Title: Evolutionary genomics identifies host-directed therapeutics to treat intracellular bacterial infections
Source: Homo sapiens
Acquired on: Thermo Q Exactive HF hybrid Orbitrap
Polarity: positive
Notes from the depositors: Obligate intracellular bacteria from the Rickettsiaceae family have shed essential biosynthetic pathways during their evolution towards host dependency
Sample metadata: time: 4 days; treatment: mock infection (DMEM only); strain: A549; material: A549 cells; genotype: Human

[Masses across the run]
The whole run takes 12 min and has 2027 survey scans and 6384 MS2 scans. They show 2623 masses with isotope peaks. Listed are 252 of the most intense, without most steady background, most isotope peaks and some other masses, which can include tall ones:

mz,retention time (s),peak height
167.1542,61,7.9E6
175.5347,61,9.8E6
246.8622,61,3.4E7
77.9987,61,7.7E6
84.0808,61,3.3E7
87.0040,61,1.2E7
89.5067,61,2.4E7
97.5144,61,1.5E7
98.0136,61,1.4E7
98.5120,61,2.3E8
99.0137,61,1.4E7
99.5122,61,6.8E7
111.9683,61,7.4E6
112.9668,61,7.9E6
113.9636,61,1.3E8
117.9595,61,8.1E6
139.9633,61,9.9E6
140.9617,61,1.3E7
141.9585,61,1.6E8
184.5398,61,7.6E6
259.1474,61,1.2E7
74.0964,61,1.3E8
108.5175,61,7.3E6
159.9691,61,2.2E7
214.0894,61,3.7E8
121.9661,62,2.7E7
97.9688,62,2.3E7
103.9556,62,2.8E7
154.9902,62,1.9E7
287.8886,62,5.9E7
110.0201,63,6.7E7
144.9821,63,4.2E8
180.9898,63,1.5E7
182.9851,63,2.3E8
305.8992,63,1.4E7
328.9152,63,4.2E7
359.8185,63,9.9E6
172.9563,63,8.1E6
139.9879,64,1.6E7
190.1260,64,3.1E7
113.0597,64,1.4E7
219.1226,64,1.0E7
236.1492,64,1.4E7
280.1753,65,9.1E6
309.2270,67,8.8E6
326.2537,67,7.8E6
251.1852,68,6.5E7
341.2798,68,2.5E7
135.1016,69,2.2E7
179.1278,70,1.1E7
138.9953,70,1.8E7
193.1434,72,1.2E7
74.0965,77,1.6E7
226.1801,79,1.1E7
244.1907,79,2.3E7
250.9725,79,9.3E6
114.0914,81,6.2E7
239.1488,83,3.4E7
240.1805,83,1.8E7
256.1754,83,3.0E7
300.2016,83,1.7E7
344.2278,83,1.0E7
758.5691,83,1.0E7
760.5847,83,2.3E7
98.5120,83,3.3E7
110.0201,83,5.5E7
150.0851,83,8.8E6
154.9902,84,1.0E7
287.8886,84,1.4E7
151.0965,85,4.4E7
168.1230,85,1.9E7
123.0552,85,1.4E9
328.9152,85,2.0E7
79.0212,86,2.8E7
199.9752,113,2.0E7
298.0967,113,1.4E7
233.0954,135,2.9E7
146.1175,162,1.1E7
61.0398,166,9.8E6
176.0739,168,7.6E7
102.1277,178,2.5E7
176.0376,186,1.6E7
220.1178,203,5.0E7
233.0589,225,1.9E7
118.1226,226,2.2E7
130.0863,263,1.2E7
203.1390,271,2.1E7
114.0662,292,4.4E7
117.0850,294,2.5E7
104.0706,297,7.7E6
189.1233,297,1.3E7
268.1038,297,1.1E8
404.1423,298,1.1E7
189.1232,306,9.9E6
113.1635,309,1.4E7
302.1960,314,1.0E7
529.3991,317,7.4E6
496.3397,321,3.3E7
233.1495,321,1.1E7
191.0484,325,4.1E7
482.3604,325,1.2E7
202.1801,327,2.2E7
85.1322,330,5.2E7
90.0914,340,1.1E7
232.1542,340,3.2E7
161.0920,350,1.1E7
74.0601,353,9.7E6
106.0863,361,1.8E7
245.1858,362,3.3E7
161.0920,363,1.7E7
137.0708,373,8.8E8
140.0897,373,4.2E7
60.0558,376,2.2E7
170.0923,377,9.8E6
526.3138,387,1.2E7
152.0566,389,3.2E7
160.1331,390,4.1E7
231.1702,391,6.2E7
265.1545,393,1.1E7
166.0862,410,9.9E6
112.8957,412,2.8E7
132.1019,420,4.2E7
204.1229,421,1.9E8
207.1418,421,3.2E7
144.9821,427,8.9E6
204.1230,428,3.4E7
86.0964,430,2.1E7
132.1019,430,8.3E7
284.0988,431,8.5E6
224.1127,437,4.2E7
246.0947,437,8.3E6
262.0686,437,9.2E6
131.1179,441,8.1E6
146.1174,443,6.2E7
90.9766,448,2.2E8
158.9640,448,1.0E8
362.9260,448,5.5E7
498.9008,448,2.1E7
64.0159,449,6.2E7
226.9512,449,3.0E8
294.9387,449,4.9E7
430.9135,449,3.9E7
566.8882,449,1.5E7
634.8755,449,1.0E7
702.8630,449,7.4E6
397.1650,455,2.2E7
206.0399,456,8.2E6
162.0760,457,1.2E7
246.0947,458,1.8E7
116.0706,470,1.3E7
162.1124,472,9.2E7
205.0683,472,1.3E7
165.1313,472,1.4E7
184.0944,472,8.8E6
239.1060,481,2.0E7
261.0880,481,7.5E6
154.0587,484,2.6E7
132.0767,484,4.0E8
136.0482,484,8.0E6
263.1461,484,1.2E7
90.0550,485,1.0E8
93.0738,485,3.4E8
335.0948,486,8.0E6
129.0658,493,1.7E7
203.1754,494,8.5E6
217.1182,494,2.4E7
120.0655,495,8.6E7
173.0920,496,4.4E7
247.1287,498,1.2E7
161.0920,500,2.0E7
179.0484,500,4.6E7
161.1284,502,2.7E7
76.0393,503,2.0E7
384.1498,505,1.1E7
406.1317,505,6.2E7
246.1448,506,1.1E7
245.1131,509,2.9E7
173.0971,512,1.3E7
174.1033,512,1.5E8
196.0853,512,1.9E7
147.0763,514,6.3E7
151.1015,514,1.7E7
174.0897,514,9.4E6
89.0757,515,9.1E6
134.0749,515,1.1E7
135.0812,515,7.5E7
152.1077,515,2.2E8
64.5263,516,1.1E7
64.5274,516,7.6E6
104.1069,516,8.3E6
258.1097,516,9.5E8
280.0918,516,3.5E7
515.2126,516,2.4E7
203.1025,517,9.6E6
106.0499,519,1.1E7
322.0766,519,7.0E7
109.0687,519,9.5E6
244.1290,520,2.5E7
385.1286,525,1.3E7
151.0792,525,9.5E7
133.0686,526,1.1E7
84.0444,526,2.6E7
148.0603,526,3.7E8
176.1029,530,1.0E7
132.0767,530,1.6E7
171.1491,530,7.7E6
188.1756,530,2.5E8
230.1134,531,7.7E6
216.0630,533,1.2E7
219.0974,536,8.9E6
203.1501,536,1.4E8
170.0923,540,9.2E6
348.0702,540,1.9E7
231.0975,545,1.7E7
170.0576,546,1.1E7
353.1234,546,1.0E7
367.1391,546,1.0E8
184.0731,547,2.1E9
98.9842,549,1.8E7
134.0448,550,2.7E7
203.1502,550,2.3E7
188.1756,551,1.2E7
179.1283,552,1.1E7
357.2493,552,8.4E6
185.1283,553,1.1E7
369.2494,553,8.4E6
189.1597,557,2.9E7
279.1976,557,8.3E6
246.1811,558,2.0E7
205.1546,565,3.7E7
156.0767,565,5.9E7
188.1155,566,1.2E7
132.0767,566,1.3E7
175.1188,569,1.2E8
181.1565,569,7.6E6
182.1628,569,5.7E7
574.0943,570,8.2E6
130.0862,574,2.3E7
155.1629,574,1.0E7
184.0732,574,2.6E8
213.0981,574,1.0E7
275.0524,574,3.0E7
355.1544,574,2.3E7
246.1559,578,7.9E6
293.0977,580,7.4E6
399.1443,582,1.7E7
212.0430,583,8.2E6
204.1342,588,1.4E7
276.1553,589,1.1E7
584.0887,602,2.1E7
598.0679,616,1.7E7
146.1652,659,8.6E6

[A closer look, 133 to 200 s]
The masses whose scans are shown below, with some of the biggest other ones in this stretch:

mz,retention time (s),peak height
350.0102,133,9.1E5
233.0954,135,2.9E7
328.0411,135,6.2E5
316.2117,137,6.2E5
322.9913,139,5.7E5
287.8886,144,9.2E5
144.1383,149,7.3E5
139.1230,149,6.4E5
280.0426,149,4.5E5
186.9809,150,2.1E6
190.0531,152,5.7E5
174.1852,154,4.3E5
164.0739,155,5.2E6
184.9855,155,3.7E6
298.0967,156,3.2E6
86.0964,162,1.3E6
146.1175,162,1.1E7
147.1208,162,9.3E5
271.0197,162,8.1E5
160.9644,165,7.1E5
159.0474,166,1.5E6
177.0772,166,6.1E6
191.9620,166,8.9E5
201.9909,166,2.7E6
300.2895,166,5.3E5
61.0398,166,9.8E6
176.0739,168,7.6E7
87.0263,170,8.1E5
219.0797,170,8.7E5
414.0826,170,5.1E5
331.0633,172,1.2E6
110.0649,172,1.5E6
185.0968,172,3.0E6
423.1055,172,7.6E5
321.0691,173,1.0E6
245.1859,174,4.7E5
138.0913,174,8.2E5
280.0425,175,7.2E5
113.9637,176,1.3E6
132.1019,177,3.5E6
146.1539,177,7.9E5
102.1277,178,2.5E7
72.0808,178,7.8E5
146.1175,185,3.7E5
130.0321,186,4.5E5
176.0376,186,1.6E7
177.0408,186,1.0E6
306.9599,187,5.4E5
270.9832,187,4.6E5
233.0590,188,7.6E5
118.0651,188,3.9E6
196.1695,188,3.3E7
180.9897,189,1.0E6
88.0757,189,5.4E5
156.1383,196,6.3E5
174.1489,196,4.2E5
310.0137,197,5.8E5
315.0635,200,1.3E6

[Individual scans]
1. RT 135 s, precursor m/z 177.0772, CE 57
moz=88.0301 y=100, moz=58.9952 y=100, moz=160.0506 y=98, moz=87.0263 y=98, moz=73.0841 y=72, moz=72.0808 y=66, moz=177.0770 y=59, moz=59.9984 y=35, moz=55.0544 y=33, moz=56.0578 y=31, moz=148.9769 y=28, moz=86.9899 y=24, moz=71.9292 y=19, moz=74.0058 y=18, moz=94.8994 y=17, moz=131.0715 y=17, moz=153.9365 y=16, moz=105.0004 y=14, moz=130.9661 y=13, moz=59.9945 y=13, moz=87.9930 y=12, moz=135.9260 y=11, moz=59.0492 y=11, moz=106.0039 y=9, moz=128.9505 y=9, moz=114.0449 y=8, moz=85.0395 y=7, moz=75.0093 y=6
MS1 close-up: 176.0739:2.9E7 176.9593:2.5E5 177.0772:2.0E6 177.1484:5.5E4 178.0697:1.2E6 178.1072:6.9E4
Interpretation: C7H14NO2S+; most likely C7H13NO2S as [M+H]+. No structure assigned. Likely class: Carboxylic acids and derivatives. What was isolated is the M+1 isotope of that ion.

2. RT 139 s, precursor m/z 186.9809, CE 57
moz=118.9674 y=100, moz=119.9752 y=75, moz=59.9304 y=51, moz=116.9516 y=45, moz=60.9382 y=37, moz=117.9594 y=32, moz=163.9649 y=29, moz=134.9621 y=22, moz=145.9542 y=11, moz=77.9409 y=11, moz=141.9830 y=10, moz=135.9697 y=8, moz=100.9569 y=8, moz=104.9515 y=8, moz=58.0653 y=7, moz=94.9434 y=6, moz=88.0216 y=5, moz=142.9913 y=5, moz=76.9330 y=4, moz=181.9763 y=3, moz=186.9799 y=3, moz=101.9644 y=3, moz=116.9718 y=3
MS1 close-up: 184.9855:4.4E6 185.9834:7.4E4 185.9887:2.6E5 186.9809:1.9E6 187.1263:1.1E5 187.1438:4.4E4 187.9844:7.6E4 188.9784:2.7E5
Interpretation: Reads as inorganic or metal-containing ion.

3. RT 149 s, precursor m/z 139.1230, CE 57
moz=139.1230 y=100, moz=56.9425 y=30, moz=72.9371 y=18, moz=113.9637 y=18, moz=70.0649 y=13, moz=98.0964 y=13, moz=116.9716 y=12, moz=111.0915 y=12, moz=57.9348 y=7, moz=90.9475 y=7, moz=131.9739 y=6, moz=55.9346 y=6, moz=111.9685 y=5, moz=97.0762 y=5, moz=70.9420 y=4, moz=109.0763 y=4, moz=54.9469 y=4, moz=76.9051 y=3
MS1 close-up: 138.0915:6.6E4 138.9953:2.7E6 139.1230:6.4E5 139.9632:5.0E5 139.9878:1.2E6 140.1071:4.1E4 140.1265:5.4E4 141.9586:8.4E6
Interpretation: Tentative composition C8H15N2+. The spectrum may be mixed.

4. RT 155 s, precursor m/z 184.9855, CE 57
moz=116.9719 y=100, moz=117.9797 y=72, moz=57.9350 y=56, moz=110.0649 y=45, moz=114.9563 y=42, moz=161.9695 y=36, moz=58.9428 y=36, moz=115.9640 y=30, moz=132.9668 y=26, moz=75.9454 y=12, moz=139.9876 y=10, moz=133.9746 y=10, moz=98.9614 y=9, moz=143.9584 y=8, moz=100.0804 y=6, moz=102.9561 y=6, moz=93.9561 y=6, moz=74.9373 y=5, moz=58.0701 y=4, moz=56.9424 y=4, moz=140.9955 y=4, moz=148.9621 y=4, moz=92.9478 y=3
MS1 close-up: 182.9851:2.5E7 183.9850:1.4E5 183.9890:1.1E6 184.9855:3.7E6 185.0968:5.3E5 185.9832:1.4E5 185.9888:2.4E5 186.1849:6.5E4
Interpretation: Reads as inorganic or metal-containing ion.

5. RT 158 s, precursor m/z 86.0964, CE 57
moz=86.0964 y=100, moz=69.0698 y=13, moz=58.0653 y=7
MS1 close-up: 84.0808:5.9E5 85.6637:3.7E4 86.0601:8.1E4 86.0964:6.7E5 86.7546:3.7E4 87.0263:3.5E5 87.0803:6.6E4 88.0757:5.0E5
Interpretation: C5H12N+; most likely C5H11N as [M+H]+. No structure assigned.
Peaks:
- 86.0964 C5H12N+ (precursor)
- 69.0698 C5H9+
- 58.0653 C3H8N+

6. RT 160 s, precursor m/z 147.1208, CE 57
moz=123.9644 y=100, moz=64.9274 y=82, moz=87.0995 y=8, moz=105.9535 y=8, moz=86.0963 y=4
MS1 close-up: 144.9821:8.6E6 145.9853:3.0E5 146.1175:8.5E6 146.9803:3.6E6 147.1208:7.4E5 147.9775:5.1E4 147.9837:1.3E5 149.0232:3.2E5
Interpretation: The ion is C7H16NO2+. What was isolated is the M+1 isotope of that ion. The spectrum may be mixed.

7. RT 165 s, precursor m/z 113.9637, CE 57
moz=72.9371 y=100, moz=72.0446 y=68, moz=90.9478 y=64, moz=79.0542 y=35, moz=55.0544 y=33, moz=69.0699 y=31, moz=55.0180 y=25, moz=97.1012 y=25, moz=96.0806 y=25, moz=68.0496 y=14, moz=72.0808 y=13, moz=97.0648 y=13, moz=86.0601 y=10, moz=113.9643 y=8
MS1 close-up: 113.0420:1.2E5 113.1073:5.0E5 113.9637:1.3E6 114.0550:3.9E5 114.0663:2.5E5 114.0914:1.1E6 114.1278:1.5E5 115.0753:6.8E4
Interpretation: Likely iron adduct ion: FeC2H4NO+. The spectrum may be mixed.

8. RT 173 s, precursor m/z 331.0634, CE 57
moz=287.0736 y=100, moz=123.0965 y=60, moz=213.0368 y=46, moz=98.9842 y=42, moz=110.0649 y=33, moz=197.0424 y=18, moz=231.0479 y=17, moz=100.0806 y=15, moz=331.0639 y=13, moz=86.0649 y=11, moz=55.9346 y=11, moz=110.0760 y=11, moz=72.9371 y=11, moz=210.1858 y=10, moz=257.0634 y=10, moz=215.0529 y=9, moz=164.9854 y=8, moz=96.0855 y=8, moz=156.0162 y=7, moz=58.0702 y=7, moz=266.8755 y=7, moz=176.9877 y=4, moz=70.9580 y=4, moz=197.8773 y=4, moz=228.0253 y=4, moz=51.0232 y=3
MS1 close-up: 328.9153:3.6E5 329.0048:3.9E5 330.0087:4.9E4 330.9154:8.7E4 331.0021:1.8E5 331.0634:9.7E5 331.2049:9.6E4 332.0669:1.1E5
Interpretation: Tentative composition C11H16NaO10+.
Peaks:
- 331.0639 C11H16NaO10+ (precursor)
- 287.0736 C10H16NaO8+
- 257.0634 C9H14NaO7+
- 231.0479 C7H12NaO7+
- 215.0529 C7H12NaO6+
- 213.0368 C7H10NaO6+
- 197.0424 C7H10NaO5+

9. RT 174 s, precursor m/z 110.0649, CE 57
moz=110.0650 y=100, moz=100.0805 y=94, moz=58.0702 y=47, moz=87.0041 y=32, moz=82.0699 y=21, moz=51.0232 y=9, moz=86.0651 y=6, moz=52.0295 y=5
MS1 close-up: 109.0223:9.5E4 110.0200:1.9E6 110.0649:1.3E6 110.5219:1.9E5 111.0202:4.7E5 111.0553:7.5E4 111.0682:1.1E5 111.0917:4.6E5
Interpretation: No annotation. The spectrum may be mixed.

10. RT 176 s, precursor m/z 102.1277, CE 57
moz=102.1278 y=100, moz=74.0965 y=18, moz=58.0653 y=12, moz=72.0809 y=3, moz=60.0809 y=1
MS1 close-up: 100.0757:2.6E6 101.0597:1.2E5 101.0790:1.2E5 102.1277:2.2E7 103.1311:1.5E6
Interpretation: Likely Triethylamine, CCN(CC)CC (C6H15N, [M+H]+). Likely class: Organonitrogen compounds.
Peaks:
- 102.1278 C6H16N+ (precursor)
- 74.0965 C4H12N+
- 72.0809 C4H10N+
- 60.0809 C3H10N+
- 58.0653 C3H8N+
Structure candidates for C6H15N [M+H]+, most likely first:
- Triethylamine, CCN(CC)CC (0.77)
- other (0.23)

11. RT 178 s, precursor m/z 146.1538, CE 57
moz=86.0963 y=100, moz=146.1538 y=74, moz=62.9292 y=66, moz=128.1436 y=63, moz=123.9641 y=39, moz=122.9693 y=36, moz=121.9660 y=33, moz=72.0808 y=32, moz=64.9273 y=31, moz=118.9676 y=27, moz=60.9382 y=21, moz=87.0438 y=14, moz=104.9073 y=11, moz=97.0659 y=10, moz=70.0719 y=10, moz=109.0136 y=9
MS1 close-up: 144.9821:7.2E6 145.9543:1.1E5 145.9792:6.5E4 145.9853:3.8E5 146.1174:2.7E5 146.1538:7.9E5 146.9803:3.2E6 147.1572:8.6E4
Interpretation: C8H20NO+; most likely C8H19NO as [M+H]+. No structure assigned. Some main peaks are unassigned, so the spectrum may be mixed. The spectrum may be mixed.

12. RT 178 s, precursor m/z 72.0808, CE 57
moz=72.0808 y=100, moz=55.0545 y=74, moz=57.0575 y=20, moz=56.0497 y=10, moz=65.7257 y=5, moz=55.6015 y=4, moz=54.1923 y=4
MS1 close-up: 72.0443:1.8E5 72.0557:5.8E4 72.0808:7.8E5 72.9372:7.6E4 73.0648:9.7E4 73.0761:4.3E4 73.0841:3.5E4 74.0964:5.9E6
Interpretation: C4H10N+; most likely C4H9N as [M+H]+. No structure assigned.
Peaks:
- 72.0808 C4H10N+ (precursor)
- 56.0497 C3H6N+
- 55.0545 C4H7+

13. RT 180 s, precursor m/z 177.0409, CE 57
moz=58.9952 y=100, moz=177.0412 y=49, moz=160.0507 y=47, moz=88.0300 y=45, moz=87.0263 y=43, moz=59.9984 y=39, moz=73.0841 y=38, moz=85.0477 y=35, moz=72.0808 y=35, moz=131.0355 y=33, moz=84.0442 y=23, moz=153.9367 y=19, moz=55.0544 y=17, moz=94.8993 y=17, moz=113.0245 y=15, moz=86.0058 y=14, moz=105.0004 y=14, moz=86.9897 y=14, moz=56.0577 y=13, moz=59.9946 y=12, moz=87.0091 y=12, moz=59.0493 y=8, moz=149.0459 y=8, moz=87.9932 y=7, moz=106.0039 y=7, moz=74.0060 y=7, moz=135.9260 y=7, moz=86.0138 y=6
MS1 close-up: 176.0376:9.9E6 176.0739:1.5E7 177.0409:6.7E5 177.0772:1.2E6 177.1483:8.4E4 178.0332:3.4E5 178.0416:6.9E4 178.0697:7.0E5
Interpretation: The ion is C6H10NO3S+. What was isolated is the M+1 isotope of that ion. The spectrum may be mixed.

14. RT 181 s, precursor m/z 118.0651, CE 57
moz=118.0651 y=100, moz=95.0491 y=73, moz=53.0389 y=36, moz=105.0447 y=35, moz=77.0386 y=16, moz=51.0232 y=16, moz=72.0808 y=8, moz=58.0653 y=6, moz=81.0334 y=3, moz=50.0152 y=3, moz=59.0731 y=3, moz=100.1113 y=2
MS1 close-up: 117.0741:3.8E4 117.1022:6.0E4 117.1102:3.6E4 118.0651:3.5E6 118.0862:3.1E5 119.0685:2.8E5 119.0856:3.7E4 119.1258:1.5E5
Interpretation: The ion is C8H8N+.

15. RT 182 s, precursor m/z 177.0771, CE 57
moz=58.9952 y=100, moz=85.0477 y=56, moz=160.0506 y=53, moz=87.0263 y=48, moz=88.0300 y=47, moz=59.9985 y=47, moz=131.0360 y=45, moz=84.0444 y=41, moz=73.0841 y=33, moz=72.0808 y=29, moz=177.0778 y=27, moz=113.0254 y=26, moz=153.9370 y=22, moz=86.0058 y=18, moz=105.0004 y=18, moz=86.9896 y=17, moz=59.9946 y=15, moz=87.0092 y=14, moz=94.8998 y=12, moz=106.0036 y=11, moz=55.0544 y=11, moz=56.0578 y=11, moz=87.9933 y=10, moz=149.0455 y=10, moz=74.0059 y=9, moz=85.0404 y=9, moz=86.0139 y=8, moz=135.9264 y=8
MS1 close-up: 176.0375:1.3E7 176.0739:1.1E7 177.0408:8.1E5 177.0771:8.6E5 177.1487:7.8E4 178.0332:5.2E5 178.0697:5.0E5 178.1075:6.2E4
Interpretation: C7H14NO2S+; most likely C7H13NO2S as [M+H]+. No structure assigned. Likely class: Carboxylic acids and derivatives. What was isolated is the M+1 isotope of that ion. The spectrum may be mixed.

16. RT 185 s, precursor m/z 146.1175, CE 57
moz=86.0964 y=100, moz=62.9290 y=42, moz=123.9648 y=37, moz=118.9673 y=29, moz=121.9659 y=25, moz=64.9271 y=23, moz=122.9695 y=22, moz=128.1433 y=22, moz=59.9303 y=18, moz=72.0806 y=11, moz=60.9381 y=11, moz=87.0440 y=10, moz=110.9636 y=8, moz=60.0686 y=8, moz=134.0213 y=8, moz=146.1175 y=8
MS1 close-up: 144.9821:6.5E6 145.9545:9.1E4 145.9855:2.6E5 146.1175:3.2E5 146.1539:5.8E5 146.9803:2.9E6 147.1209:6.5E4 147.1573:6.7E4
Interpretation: The ion is C7H16NO2+. Some main peaks are unassigned, so the spectrum may be mixed. The spectrum may be mixed.

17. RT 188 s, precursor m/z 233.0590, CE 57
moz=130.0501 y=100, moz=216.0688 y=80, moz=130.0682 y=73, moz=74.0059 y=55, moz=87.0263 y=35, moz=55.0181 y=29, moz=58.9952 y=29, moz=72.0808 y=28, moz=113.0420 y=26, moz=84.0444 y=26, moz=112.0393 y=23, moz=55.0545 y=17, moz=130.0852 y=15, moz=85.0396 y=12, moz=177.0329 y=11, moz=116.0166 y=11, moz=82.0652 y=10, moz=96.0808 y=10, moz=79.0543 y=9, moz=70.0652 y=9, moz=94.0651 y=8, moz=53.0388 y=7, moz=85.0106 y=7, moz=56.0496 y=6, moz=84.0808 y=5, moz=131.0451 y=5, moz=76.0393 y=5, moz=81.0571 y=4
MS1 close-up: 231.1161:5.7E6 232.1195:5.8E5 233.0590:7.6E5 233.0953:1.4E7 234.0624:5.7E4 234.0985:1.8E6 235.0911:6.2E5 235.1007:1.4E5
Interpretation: Tentative composition C8H13N2O4S+. Likely class: Carboxylic acids and derivatives. The spectrum may be mixed.
Peaks:
- 177.0329 C5H9N2O3S+
- 131.0451 C4H7N2O3+
- 130.0682 C6H12NS+
- 130.0501 C5H8NO3+
- 116.0166 C4H6NOS+
- 113.0420 C6H9S+
- 112.0393 C5H6NO2+
- 96.0808 C6H10N+
- 94.0651 C6H8N+
- 87.0263 C4H7S+
- 85.0396 C3H5N2O+
- 85.0106 C4H5S+
- 84.0808 C5H10N+
- 84.0444 C4H6NO+
- 82.0652 C5H8N+
- 79.0543 C6H7+
- 76.0393 C2H6NO2+
- 74.0059 C2H4NS+
- 72.0808 C4H10N+
- 70.0652 C4H8N+
- 58.9952 C2H3S+
- 56.0496 C3H6N+
- 55.0545 C4H7+
- 55.0181 C3H3O+
- 53.0388 C4H5+

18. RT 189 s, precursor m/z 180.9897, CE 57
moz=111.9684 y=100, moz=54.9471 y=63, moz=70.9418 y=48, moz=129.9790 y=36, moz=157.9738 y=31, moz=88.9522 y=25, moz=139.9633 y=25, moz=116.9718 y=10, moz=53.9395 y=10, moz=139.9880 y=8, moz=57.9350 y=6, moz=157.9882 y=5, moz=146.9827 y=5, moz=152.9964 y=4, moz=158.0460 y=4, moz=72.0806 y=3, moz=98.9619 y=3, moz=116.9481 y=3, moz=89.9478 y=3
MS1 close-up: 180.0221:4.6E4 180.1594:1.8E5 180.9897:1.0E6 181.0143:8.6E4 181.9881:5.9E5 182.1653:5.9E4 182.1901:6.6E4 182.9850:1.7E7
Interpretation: Reads as inorganic or metal-containing ion.

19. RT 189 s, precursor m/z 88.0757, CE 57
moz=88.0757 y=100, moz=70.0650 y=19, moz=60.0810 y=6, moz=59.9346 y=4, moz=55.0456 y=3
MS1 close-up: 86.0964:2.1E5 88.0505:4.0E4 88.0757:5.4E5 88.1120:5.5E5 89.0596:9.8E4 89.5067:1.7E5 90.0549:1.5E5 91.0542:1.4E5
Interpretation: C4H10NO+; most likely C4H9NO as [M+H]+. No structure assigned. The spectrum may be mixed.
Peaks:
- 88.0757 C4H10NO+ (precursor)
- 70.0650 C4H8N+
- 60.0810 C3H10N+
Structure candidates for C4H9NO [M+H]+, most likely first:
- Isobutyramide, CC(C)C(N)=O (0.22)
- Butyramide, CCCC(N)=O (0.04)
- other (0.74)

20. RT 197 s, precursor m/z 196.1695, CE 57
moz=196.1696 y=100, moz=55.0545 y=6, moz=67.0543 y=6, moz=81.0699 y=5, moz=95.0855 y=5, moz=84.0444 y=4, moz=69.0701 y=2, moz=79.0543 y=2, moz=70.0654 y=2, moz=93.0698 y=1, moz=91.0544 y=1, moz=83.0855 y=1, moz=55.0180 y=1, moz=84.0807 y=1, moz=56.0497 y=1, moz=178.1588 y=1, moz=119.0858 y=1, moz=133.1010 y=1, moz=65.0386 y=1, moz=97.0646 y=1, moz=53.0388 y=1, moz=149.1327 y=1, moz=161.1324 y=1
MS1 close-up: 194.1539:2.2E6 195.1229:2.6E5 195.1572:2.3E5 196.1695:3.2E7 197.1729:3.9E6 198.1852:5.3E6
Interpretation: C12H22NO+; most likely C12H21NO as [M+H]+. No structure assigned.
Peaks:
- 196.1696 C12H22NO+ (precursor)
- 178.1588 C12H20N+
- 161.1324 C12H17+
- 149.1327 C11H17+
- 133.1010 C10H13+
- 119.0858 C9H11+
- 97.0646 C6H9O+
- 95.0855 C7H11+
- 93.0698 C7H9+
- 91.0544 C7H7+
- 84.0807 C5H10N+
- 84.0444 C4H6NO+
- 83.0855 C6H11+
- 81.0699 C6H9+
- 79.0543 C6H7+
- 70.0654 C4H8N+
- 69.0701 C5H9+
- 67.0543 C5H7+
- 65.0386 C5H5+
- 56.0497 C3H6N+
- 55.0545 C4H7+
- 55.0180 C3H3O+
- 53.0388 C4H5+
Structure candidates for C12H21NO [M+H]+, most likely first:
- 5-[(E)-oct-1-enyl]pyrrolidin-2-one, CCCCCCC=CC1CCC(=O)N1 (0.16)
- other (0.84)

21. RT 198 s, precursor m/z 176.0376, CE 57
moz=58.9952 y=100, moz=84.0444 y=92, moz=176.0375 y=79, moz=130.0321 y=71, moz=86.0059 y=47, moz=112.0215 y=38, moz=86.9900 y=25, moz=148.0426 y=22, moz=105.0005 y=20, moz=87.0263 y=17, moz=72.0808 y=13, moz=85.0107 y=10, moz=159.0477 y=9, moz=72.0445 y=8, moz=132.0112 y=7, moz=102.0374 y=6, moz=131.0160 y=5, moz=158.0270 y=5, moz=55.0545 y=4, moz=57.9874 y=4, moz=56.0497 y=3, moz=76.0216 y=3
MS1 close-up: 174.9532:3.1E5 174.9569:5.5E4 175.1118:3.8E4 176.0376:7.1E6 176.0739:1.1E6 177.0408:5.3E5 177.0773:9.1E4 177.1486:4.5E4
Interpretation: The ion is C6H10NO3S+. Likely class: Carboxylic acids and derivatives.
Peaks:
- 176.0375 C6H10NO3S+ (precursor)
- 158.0270 C6H8NO2S+
- 148.0426 C5H10NO2S+
- 132.0112 C4H6NO2S+
- 131.0160 C5H7O2S+
- 130.0321 C5H8NOS+
- 112.0215 C5H6NS+
- 105.0005 C3H5O2S+
- 102.0374 C4H8NS+
- 87.0263 C4H7S+
- 86.9900 C3H3OS+
- 86.0059 C3H4NS+
- 85.0107 C4H5S+
- 84.0444 C4H6NO+
- 72.0808 C4H10N+
- 72.0445 C3H6NO+
- 58.9952 C2H3S+
Structure candidates for C6H9NO3S [M+H]+, most likely first:
- 2-acetyl-1,3-thiazolidine-4-carboxylic acid, CC(=O)C1NC(C(=O)O)CS1 (0.27)
- O=CCC1NC(C(=O)O)CS1 (in silico) (0.03)
- other (0.70)

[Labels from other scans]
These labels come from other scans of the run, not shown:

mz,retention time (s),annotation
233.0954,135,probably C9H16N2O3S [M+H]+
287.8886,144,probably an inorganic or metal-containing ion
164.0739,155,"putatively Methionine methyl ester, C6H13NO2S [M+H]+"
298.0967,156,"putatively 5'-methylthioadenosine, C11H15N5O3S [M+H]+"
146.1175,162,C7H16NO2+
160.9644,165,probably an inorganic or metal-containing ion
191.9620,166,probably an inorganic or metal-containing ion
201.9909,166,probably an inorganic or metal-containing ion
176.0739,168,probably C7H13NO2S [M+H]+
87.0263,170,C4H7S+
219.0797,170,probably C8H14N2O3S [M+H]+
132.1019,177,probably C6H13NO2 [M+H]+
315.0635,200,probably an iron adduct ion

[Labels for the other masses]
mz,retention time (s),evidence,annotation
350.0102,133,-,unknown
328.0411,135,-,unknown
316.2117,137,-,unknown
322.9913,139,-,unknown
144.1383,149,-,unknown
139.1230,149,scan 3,tentatively C8H15N2+ (the spectrum may be mixed)
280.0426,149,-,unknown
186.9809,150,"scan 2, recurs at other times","probably an inorganic or metal-containing ion (perhaps background, or a peak's tail)"
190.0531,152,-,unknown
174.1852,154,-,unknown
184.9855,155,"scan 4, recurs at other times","probably an inorganic or metal-containing ion (perhaps background, or a peak's tail)"
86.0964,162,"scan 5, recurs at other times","probably C5H11N [M+H]+ (perhaps background, or a peak's tail)"
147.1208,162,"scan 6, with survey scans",probably an isotope peak of 146.1175
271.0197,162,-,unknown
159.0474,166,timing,probably [M+H-NH3]+ of the molecule that gives 176.0739 (C7H13NO2S)
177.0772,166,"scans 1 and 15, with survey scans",probably an isotope peak of 176.0739
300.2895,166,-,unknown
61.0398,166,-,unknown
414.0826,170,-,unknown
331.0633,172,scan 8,tentatively C11H16NaO10+
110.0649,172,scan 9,unknown
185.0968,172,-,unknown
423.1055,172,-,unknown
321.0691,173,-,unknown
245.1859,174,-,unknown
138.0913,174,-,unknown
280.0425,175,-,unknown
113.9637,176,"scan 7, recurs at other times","probably an iron adduct ion (perhaps background, or a peak's tail)"
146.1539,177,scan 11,probably C8H19NO [M+H]+ (the spectrum may be mixed)
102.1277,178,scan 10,"likely Triethylamine, C6H15N [M+H]+, usually a lab contaminant"
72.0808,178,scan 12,probably C4H9N [M+H]+
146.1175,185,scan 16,probably C7H16NO2+ (the spectrum may be mixed)
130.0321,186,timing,probably an in-source fragment of the molecule that gives 176.0376 (C6H10NO3S+)
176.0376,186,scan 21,C6H10NO3S+
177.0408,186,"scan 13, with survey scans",probably an isotope peak of 176.0376
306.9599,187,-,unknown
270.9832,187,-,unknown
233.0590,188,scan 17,tentatively C8H13N2O4S+ (the spectrum may be mixed)
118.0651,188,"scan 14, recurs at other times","probably C8H8N+ (perhaps background, or a peak's tail)"
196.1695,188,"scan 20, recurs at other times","probably C12H21NO [M+H]+ (perhaps background, or a peak's tail)"
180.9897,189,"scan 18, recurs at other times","probably an inorganic or metal-containing ion (perhaps background, or a peak's tail)"
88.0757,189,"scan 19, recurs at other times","probably C4H9NO [M+H]+ (the spectrum may be mixed) (perhaps background, or a peak's tail)"
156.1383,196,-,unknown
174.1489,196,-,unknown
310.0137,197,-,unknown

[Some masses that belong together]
- At 168 s, 2 masses probably come from one molecule, C7H13NO2S: 176.0739 [M+H]+ and 159.0474 [M+H-NH3]+.